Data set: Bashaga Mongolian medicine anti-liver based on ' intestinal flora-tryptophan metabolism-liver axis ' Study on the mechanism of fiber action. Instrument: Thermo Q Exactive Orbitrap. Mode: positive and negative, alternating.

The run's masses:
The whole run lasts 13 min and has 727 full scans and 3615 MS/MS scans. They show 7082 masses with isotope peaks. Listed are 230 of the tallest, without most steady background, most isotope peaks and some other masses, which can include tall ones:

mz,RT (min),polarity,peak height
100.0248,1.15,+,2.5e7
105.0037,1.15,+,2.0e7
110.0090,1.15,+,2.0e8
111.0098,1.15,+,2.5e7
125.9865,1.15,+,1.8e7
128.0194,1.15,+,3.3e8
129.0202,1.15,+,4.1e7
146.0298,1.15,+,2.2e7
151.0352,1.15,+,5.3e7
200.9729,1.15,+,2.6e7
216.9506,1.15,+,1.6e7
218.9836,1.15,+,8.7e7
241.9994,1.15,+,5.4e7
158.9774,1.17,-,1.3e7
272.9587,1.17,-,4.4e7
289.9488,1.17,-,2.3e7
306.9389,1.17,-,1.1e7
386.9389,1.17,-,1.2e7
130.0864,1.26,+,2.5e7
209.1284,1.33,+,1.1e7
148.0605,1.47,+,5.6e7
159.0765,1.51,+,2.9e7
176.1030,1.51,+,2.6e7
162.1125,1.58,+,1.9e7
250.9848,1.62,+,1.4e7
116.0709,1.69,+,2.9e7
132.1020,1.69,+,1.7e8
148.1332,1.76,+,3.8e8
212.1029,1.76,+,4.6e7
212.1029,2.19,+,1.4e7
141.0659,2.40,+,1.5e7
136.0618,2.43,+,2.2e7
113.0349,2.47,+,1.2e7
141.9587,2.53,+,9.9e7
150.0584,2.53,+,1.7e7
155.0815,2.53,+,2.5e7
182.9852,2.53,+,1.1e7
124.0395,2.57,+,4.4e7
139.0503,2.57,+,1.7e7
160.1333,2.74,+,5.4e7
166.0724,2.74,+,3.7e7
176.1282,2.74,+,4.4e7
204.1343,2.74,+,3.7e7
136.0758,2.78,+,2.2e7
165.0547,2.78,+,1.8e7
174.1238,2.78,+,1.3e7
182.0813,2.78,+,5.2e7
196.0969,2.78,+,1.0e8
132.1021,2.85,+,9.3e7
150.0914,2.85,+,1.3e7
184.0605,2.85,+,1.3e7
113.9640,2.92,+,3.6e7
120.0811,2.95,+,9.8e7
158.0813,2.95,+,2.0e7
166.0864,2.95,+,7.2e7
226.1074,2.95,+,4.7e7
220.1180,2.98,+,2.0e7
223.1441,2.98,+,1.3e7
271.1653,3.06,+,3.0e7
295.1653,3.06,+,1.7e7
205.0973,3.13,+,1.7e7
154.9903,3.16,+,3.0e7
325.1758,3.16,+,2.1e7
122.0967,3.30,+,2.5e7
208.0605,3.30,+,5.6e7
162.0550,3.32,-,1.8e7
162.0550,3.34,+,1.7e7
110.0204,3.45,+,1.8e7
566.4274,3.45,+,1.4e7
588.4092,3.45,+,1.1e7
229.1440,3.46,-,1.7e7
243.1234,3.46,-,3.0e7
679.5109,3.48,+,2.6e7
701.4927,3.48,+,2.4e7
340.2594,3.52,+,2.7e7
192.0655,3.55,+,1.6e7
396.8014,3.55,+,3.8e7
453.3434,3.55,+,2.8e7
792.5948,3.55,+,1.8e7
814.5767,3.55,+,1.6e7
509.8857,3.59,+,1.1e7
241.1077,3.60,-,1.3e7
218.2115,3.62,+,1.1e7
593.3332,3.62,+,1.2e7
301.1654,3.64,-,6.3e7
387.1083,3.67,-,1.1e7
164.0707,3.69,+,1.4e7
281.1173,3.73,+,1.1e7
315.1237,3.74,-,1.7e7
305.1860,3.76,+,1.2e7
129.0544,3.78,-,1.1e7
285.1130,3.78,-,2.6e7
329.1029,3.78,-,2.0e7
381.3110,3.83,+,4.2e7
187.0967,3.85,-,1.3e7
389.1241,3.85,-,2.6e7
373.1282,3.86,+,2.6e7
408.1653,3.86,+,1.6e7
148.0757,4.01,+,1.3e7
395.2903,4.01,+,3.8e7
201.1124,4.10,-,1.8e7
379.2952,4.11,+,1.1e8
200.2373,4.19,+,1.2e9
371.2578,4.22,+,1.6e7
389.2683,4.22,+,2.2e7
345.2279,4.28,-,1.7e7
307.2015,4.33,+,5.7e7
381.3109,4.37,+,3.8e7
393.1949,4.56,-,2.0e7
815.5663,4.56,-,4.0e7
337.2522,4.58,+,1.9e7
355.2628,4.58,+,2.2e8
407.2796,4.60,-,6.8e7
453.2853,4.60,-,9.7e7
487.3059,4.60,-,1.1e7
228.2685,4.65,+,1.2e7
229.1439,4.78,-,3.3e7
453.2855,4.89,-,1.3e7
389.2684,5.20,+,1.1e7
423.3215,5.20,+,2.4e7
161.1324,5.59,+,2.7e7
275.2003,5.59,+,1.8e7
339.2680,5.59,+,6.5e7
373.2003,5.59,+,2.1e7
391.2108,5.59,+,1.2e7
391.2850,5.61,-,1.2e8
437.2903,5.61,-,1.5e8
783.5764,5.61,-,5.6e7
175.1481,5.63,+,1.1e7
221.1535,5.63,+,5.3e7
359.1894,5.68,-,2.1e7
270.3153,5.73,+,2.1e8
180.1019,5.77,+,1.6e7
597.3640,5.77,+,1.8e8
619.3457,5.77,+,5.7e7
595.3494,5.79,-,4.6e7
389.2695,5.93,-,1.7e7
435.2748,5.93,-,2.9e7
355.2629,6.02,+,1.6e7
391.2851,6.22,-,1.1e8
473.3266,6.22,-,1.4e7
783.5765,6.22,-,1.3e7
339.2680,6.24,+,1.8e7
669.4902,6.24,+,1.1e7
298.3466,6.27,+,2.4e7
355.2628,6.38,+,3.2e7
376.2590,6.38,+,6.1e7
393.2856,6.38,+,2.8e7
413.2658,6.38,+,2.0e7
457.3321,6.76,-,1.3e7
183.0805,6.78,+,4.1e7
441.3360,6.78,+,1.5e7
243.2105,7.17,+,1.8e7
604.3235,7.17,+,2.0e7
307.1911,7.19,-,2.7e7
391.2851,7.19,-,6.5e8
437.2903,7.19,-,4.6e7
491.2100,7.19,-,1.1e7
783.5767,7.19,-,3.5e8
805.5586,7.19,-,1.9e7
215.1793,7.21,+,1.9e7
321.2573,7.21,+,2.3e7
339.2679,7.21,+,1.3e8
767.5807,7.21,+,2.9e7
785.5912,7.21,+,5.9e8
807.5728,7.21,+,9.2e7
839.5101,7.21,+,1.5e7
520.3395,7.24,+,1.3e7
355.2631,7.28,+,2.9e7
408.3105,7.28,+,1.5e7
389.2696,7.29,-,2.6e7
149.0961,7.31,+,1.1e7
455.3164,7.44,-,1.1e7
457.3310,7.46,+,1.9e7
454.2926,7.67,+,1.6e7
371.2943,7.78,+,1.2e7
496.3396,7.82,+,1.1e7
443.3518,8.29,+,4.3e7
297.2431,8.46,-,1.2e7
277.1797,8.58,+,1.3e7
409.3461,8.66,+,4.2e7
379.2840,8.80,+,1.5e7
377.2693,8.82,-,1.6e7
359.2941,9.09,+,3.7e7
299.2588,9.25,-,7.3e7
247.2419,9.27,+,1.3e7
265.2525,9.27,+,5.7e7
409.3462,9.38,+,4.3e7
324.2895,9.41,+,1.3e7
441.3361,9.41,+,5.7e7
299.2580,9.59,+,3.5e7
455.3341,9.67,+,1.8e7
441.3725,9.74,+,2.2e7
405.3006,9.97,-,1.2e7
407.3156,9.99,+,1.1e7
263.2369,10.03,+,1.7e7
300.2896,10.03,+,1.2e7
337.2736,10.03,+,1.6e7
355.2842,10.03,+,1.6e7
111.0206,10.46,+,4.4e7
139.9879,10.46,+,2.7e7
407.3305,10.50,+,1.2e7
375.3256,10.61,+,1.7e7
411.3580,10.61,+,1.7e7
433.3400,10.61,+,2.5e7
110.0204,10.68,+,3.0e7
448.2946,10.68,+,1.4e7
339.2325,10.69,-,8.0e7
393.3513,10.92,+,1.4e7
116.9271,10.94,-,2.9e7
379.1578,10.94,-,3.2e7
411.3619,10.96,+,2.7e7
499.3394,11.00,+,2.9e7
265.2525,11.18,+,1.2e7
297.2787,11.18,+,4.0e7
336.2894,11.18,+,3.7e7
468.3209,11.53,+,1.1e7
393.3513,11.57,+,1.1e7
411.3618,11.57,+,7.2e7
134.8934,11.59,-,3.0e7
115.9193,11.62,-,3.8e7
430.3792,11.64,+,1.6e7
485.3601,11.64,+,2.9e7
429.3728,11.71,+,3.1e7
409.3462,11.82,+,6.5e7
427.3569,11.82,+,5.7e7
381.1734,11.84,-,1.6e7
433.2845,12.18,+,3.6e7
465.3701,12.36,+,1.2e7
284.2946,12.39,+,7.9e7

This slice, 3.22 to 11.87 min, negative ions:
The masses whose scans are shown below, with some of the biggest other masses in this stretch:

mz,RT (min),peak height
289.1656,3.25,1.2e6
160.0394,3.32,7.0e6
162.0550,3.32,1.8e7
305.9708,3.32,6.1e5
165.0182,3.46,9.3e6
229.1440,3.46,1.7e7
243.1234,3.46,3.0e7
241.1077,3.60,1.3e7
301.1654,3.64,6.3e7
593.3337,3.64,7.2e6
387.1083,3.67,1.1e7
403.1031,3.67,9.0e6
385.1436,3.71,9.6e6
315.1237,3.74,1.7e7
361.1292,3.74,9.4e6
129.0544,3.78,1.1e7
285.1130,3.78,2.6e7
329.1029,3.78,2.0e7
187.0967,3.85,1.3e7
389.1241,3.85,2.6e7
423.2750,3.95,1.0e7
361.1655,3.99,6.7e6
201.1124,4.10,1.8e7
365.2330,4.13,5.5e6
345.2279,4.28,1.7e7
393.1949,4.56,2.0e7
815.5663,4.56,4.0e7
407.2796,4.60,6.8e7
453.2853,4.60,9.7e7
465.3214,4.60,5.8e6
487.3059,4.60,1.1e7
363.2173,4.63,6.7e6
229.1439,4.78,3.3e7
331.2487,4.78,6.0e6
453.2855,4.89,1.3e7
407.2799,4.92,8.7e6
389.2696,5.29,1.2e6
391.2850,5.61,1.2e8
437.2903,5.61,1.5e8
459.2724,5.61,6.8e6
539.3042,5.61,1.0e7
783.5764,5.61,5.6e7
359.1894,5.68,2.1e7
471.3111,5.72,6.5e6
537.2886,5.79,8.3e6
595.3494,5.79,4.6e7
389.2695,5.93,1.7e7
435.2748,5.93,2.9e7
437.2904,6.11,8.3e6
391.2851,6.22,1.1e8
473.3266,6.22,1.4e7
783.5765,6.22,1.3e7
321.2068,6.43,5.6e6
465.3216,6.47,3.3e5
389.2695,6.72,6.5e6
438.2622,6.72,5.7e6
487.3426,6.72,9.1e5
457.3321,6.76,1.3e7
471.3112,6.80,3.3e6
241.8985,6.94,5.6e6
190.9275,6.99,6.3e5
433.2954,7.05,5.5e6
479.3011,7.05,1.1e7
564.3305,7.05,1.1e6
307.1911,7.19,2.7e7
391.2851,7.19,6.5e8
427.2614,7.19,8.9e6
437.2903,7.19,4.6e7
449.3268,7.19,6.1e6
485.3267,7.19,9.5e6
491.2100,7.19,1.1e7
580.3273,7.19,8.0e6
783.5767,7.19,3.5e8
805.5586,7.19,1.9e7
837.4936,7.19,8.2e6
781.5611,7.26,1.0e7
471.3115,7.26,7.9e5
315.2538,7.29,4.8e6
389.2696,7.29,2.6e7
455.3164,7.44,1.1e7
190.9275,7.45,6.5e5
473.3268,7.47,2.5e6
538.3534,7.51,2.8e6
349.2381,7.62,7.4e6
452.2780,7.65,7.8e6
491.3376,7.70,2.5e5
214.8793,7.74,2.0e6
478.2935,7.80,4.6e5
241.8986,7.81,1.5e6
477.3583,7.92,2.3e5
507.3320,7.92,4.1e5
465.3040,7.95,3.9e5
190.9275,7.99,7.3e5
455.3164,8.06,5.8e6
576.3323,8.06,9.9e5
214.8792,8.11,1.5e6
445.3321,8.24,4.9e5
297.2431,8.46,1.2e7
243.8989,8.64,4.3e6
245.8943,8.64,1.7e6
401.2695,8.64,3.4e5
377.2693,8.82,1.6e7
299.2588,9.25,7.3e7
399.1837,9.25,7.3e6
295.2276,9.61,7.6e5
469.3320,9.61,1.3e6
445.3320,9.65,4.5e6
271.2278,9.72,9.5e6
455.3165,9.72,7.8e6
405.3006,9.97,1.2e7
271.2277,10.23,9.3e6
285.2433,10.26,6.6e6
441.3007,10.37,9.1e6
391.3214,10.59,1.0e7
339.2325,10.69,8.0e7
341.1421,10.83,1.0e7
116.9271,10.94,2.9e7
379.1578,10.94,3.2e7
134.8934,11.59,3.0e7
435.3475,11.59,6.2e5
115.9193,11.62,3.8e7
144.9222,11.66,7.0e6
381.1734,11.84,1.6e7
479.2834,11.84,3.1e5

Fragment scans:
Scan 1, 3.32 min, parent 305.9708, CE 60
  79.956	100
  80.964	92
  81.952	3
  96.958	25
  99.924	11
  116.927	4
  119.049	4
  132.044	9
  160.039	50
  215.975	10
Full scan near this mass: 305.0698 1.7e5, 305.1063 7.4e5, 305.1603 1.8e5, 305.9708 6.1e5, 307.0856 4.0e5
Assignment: Reads as inorganic or metal-containing ion. Estimated probability 0.65.

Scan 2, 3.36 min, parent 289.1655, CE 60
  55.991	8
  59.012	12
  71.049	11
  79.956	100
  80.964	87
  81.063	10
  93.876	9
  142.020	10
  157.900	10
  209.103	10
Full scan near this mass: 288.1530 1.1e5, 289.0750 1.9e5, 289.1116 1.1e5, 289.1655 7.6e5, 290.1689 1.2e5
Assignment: Tentative composition C14H25O6-. A better scan would help confirm this. Much of the strong signal is not assigned to this ion.

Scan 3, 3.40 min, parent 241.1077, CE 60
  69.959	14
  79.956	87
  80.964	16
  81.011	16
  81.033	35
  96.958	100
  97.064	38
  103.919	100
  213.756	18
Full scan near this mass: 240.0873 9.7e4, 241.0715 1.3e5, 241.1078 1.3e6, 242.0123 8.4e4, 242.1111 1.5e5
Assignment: Reads as inorganic or metal-containing ion. A better scan would help confirm this. Estimated probability 0.78.

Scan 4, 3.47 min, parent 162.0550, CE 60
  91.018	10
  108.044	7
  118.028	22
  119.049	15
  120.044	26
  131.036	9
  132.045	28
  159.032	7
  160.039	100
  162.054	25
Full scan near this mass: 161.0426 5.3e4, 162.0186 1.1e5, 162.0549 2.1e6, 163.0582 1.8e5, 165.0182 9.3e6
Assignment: Precursor loses CH2O to 132.045, C2H2O to 120.044, HNCO to 119.049. Small ions: 131.036 C5H7O4-.

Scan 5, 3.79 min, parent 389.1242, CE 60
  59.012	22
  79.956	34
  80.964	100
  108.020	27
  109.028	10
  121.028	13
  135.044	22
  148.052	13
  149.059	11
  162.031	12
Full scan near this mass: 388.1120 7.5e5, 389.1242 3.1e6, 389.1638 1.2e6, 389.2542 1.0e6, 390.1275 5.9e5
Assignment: Tentative composition C20H21O8-. This ion alone may not settle the call. Much of the strong signal is not assigned to this ion.

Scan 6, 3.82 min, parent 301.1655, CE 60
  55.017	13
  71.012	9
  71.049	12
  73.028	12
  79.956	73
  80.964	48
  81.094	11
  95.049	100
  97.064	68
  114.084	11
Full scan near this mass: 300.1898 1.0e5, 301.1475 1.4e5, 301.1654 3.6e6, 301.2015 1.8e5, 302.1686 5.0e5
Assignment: The ion is C15H25O6-. A better scan would help confirm this. Much of the strong signal is not assigned to this ion.

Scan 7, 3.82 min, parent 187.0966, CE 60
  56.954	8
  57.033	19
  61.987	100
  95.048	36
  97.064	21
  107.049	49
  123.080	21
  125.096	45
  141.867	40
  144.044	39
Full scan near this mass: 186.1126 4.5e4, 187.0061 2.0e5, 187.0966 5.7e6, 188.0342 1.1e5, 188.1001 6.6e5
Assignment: Tentative composition C9H15O4-. Much of the strong signal is not assigned to this ion.

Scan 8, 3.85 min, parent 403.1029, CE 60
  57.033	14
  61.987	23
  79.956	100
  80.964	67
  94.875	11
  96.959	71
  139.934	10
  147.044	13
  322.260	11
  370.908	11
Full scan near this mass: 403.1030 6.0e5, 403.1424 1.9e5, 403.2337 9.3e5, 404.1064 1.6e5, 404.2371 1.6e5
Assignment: Tentative composition C20H19O9-. This ion alone may not settle the call. Much of the strong signal is not assigned to this ion. The spectrum may be mixed.

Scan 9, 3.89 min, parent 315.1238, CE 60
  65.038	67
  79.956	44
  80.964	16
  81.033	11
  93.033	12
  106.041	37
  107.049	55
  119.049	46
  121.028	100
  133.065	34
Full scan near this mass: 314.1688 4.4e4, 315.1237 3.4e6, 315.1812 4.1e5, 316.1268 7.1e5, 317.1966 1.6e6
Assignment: The ion is C18H19O5-.

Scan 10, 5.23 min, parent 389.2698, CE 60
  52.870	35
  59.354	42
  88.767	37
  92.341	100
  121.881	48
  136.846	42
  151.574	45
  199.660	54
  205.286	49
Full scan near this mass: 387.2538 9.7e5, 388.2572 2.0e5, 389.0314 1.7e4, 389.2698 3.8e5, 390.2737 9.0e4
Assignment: Tentative composition C24H37O4-. A better scan would help confirm this. Much of the strong signal is not assigned to this ion.

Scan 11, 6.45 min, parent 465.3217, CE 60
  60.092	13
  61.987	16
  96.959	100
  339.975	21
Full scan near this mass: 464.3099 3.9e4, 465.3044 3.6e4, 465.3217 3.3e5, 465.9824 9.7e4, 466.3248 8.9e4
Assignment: Tentative composition C27H45O6-. Much of the strong signal is not assigned to this ion.

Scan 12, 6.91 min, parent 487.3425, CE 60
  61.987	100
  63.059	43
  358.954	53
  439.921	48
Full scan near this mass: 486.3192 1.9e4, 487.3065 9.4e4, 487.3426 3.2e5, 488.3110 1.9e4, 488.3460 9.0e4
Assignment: Tentative composition C30H47O5-. Much of the strong signal is not assigned to this ion.

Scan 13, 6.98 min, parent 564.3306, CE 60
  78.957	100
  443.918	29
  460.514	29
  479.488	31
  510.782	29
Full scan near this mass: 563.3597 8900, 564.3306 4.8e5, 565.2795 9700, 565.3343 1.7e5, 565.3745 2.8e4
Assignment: Tentative composition C27H51NO9P-. Much of the strong signal is not assigned to this ion.

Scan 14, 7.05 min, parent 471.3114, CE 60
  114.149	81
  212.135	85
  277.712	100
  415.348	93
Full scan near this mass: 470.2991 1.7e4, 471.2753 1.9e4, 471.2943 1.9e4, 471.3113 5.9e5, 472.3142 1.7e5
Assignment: Tentative composition C29H43O5-. Much of the strong signal is not assigned to this ion.

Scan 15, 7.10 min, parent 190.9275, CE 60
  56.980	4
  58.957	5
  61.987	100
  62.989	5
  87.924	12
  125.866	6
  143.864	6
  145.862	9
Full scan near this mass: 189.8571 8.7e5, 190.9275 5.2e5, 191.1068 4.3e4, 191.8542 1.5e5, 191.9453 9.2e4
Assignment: Reads as inorganic or metal-containing ion. Estimated probability 0.80.

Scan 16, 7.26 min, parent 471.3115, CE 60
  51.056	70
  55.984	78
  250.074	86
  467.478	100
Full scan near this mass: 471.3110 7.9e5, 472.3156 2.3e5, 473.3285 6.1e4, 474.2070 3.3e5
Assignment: Tentative composition C29H43O5-. Much of the strong signal is not assigned to this ion.

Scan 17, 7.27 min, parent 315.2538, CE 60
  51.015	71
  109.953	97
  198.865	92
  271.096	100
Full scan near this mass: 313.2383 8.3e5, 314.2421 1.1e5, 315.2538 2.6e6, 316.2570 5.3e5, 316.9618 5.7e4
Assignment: The ion is C18H35O4-. Much of the strong signal is not assigned to this ion.

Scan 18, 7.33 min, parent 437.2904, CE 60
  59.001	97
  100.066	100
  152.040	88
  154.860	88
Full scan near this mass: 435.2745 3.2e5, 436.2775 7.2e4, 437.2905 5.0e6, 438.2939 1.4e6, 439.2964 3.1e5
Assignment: Tentative composition C25H41O6-. Much of the strong signal is not assigned to this ion.

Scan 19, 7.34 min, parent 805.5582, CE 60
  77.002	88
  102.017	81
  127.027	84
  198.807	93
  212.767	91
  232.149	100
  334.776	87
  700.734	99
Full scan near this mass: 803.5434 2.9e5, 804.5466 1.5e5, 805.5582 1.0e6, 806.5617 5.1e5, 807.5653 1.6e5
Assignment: Tentative composition C48H78NaO8-. This ion alone may not settle the call. Much of the strong signal is not assigned to this ion.

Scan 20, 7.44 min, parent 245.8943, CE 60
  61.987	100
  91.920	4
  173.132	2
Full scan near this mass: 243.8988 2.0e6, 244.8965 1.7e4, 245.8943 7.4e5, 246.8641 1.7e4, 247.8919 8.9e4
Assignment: Reads as inorganic or metal-containing ion. Estimated probability 0.65.

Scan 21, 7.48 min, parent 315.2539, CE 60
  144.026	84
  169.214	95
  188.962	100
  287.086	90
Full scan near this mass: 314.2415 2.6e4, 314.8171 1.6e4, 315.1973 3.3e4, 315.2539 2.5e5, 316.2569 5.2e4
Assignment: The ion is C18H35O4-. Much of the strong signal is not assigned to this ion.

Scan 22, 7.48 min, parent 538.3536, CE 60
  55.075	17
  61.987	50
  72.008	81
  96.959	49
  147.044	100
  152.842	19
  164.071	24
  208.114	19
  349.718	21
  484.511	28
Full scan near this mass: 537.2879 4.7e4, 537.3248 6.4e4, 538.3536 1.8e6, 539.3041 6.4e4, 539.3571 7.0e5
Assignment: Tentative composition C33H48NO5-. Much of the strong signal is not assigned to this ion.

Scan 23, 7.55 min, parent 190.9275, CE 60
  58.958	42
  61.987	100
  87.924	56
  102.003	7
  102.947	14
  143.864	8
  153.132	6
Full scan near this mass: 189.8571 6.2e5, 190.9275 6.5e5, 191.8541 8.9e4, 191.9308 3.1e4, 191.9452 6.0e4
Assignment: Reads as inorganic or metal-containing ion. Estimated probability 0.80.

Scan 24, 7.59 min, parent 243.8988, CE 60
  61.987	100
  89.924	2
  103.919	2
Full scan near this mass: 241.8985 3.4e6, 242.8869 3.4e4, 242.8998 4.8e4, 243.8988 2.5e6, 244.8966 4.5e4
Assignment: Reads as inorganic or metal-containing ion. A better scan would help confirm this. Estimated probability 0.78.

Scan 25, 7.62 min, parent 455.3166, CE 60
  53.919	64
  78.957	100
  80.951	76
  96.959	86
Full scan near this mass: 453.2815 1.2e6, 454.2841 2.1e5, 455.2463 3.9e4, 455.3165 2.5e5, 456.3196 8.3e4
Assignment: Tentative composition C29H43O4-. Much of the strong signal is not assigned to this ion.

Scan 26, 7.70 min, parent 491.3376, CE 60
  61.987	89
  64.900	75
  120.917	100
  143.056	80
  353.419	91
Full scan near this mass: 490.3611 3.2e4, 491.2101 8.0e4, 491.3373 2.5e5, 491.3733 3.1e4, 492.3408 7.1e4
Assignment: Tentative composition C29H47O6-. Much of the strong signal is not assigned to this ion.

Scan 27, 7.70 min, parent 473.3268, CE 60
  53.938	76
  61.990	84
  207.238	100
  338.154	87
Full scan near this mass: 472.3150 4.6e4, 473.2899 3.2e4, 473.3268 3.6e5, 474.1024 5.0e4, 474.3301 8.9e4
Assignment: Tentative composition C29H45O5-. Much of the strong signal is not assigned to this ion.

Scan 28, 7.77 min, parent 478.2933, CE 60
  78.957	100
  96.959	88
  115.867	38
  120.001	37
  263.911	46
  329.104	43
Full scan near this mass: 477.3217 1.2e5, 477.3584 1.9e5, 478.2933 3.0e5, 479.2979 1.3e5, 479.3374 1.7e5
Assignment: Tentative composition C23H45NO7P-. Much of the strong signal is not assigned to this ion.

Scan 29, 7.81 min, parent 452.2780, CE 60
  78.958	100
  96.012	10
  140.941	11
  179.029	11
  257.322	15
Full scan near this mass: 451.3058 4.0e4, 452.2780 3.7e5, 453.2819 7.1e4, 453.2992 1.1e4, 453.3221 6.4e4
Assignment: Tentative composition C21H43NO7P-.

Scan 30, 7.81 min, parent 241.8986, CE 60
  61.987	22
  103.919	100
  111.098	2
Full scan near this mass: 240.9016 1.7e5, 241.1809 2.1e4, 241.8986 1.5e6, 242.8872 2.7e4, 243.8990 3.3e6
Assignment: Reads as inorganic or metal-containing ion. Estimated probability 0.65.

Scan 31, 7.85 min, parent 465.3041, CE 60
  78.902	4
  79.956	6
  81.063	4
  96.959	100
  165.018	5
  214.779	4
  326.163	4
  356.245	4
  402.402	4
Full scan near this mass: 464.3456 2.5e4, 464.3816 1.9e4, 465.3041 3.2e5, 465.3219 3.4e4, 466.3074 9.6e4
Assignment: The ion is C27H45O4S-. Much of the strong signal is not assigned to this ion.

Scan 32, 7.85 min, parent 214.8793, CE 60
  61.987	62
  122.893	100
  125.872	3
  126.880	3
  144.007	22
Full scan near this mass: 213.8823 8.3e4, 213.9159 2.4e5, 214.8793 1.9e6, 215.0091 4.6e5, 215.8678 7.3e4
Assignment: Reads as inorganic or metal-containing ion. A better scan would help confirm this. Estimated probability 0.75.

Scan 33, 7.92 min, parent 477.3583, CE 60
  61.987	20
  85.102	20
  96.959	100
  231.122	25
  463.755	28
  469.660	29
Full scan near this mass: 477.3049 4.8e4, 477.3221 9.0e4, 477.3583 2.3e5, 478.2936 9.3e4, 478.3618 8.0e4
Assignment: Tentative composition C29H49O5-. Much of the strong signal is not assigned to this ion.

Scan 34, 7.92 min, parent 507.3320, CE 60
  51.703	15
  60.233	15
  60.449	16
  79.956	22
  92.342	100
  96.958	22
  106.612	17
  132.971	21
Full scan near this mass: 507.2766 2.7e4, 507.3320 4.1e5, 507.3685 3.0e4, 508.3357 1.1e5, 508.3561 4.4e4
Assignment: Tentative composition C29H47O7-. This ion alone may not settle the call. Much of the strong signal is not assigned to this ion.

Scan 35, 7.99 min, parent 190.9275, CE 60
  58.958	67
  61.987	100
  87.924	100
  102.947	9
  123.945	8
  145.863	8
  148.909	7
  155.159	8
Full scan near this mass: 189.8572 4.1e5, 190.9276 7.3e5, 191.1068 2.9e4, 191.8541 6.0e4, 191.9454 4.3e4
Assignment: Reads as inorganic or metal-containing ion. Estimated probability 0.80.

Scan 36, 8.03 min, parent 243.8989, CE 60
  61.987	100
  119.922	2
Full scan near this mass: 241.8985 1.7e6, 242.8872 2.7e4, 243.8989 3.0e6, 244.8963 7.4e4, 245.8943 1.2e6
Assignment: Reads as inorganic or metal-containing ion. A better scan would help confirm this. Estimated probability 0.78.

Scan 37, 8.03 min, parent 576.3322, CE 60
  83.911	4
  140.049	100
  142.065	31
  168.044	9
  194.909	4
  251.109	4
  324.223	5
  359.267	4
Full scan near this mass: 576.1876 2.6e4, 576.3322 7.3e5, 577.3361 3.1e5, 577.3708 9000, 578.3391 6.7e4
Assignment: Candidate ion formulas, none certain: C28H51NO9P- 0.19.

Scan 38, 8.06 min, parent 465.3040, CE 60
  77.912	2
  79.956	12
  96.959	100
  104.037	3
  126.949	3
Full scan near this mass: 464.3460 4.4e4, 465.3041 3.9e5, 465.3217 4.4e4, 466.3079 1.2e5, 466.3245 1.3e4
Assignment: The ion is C27H45O4S-. Much of the strong signal is not assigned to this ion.

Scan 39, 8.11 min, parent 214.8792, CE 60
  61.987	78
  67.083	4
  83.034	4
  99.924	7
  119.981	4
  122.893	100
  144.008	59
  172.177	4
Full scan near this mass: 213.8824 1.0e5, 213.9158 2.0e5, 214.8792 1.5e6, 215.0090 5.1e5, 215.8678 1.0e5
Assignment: Reads as inorganic or metal-containing ion. A better scan would help confirm this. Estimated probability 0.76.

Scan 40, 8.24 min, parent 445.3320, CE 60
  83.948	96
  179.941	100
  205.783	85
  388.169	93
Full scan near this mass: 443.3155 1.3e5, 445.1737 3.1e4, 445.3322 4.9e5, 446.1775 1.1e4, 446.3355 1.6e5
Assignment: Tentative composition C28H45O4-. Much of the strong signal is not assigned to this ion.

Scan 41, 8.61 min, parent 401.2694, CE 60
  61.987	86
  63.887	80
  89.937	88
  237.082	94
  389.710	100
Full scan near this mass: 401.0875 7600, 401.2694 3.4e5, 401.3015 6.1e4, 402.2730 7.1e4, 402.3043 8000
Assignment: Tentative composition C25H37O4-. Much of the strong signal is not assigned to this ion.

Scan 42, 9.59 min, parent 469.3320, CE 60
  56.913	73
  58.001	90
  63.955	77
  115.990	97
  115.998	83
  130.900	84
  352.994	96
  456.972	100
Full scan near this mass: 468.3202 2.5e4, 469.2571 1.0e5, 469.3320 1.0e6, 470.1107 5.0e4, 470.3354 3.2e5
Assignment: Tentative composition C30H45O4-. Much of the strong signal is not assigned to this ion.

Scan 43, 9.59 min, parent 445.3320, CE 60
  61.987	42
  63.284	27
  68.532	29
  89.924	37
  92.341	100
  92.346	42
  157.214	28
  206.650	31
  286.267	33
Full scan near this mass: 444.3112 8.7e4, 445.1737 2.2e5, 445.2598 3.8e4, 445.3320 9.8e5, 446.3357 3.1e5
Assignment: Tentative composition C28H45O4-. Much of the strong signal is not assigned to this ion.

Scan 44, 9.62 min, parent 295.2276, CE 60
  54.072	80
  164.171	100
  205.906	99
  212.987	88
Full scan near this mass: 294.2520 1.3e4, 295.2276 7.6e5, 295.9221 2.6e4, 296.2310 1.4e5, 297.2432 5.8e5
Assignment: The ion is C18H31O3-. Much of the strong signal is not assigned to this ion.

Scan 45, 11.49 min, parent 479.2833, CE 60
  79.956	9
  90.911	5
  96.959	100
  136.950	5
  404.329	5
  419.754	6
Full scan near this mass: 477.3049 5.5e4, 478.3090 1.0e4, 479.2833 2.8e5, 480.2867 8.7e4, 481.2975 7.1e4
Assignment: Tentative composition C27H43O5S-. This ion alone may not settle the call.

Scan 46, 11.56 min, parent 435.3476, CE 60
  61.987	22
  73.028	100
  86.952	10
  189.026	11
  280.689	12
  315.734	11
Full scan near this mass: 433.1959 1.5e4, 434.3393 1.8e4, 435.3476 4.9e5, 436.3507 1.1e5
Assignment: Tentative composition C27H47O4-. Much of the strong signal is not assigned to this ion.

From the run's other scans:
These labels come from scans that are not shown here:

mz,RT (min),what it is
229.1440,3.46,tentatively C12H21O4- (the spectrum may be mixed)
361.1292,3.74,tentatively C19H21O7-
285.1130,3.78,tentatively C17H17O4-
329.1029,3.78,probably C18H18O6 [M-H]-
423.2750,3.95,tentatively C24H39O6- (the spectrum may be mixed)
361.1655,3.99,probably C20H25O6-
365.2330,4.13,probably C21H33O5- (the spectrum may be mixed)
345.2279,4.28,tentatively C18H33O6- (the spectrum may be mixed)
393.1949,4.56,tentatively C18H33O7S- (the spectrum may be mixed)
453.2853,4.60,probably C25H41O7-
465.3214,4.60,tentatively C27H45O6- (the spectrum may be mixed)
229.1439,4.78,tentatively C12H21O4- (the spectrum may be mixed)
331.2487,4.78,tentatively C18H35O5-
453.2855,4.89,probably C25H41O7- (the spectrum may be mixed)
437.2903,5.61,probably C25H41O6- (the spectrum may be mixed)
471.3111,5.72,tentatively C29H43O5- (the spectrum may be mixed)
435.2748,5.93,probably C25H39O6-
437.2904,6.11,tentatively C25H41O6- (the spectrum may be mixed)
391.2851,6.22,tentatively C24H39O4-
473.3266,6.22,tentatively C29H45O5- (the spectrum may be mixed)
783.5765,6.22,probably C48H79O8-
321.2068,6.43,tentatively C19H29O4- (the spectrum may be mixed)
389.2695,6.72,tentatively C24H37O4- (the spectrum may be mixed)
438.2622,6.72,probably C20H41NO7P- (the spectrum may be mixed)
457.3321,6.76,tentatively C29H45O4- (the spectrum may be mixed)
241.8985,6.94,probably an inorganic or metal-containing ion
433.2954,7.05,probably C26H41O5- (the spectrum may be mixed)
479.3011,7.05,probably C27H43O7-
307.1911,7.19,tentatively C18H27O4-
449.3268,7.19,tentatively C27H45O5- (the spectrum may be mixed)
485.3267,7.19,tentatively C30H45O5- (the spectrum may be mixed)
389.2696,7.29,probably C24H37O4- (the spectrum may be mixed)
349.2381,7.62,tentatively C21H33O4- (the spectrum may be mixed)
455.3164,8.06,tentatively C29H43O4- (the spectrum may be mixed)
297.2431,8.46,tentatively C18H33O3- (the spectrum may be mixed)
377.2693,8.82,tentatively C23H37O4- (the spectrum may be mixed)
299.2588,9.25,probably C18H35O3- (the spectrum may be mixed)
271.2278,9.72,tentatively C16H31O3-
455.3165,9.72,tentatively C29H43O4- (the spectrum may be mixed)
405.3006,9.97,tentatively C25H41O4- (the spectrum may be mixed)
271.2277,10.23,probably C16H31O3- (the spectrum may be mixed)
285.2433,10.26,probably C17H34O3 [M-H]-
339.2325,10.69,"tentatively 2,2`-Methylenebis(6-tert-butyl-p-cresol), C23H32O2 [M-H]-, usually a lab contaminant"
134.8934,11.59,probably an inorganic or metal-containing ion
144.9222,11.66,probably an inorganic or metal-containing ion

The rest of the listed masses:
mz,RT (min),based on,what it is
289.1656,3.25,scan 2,tentatively C14H25O6- (the spectrum may be mixed)
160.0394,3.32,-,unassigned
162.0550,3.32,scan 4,unassigned
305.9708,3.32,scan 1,probably an inorganic or metal-containing ion
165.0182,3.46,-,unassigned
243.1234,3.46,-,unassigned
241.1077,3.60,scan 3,probably an inorganic or metal-containing ion
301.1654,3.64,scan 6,probably C15H25O6- (the spectrum may be mixed)
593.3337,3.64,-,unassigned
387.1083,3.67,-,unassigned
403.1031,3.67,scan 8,tentatively C20H19O9- (the spectrum may be mixed)
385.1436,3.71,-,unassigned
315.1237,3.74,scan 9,probably C18H19O5-
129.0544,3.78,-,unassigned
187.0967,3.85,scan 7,tentatively C9H15O4- (the spectrum may be mixed)
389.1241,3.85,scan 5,tentatively C20H21O8- (the spectrum may be mixed)
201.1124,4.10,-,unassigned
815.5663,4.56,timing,probably [2M-H]- of the molecule that gives 453.2853 (C24H40O5)
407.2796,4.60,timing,probably [M-H]- of the molecule that gives 453.2853 (C24H40O5)
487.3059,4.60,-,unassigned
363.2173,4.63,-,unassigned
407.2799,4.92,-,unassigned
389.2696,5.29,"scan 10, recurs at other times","tentatively C24H37O4- (the spectrum may be mixed) (perhaps background, or a peak's tail)"
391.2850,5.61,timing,probably [M-H]- of the molecule that gives 437.2903 (C24H40O4)
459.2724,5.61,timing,probably [M-H+HCOONa]- of the molecule that gives 437.2903 (C24H40O4)
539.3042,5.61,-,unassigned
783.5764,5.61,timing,probably [2M-H]- of the molecule that gives 437.2903 (C24H40O4)
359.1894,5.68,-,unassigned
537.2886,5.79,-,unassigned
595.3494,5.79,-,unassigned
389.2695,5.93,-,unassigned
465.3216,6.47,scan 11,tentatively C27H45O6- (the spectrum may be mixed)
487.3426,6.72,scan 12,tentatively C30H47O5- (the spectrum may be mixed)
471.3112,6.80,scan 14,tentatively C29H43O5- (the spectrum may be mixed)
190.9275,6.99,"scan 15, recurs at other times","probably an inorganic or metal-containing ion (perhaps background, or a peak's tail)"
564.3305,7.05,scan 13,tentatively C27H51NO9P- (the spectrum may be mixed)
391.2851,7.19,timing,probably [M-H]- of the molecule that gives 437.2903 (tentatively C24H40O4)
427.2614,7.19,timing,probably [M+Cl]- of the molecule that gives 437.2903 (tentatively C24H40O4)
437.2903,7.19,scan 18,"tentatively C25H41O6- (the spectrum may be mixed), which with 391.2851, 427.2614 and 783.5767 fits [M+HCOO]- of C24H40O4"
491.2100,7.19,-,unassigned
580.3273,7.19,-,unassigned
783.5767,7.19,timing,probably [2M-H]- of the molecule that gives 437.2903 (tentatively C24H40O4)
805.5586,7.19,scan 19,tentatively C48H78NaO8- (the spectrum may be mixed)
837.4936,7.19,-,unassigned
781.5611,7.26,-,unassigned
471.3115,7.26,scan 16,tentatively C29H43O5- (the spectrum may be mixed)
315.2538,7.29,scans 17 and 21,probably C18H35O4- (the spectrum may be mixed)
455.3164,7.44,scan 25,tentatively C29H43O4- (the spectrum may be mixed)
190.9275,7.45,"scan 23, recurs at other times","probably an inorganic or metal-containing ion (perhaps background, or a peak's tail)"
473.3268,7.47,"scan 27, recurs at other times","tentatively C29H45O5- (the spectrum may be mixed) (perhaps background, or a peak's tail)"
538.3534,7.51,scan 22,tentatively C33H48NO5- (the spectrum may be mixed)
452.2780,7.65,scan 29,tentatively C21H43NO7P-
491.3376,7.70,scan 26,tentatively C29H47O6- (the spectrum may be mixed)
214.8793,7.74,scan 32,probably an inorganic or metal-containing ion
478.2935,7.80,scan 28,tentatively C23H45NO7P- (the spectrum may be mixed)
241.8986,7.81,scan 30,probably an inorganic or metal-containing ion
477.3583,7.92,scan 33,tentatively C29H49O5- (the spectrum may be mixed)
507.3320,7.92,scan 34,tentatively C29H47O7- (the spectrum may be mixed)
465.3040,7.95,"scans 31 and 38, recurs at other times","probably C27H45O4S- (the spectrum may be mixed) (perhaps background, or a peak's tail)"
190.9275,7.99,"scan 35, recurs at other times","probably an inorganic or metal-containing ion (perhaps background, or a peak's tail)"
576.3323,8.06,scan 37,unassigned
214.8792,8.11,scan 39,probably an inorganic or metal-containing ion
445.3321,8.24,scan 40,tentatively C28H45O4- (the spectrum may be mixed)
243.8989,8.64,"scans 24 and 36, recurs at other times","probably an inorganic or metal-containing ion (perhaps background, or a peak's tail)"
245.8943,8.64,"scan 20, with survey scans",probably an isotope peak of 243.8989
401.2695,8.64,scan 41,tentatively C25H37O4- (the spectrum may be mixed)
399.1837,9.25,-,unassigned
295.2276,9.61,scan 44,probably C18H31O3- (the spectrum may be mixed)
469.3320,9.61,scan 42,tentatively C30H45O4- (the spectrum may be mixed)
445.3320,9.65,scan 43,tentatively C28H45O4- (the spectrum may be mixed)
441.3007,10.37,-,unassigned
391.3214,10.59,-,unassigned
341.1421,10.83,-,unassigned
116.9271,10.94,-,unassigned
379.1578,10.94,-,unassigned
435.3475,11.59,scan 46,tentatively C27H47O4- (the spectrum may be mixed)
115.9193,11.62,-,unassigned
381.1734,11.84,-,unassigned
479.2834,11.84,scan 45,tentatively C27H43O5S-

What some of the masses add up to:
- At 4.60 min, 3 masses probably come from one molecule, C24H40O5: 453.2853 [M+HCOO]-, 407.2796 [M-H]- and 815.5663 [2M-H]-.
- At 5.61 min, 4 masses probably come from one molecule, C24H40O4: 437.2903 [M+HCOO]-, 391.2850 [M-H]-, 459.2724 [M-H+HCOONa]- and 783.5764 [2M-H]-.
- At 7.19 min, 4 masses probably come from one molecule, C24H40O4: 437.2903 [M+HCOO]-, 391.2851 [M-H]-, 427.2614 [M+Cl]- and 783.5767 [2M-H]-.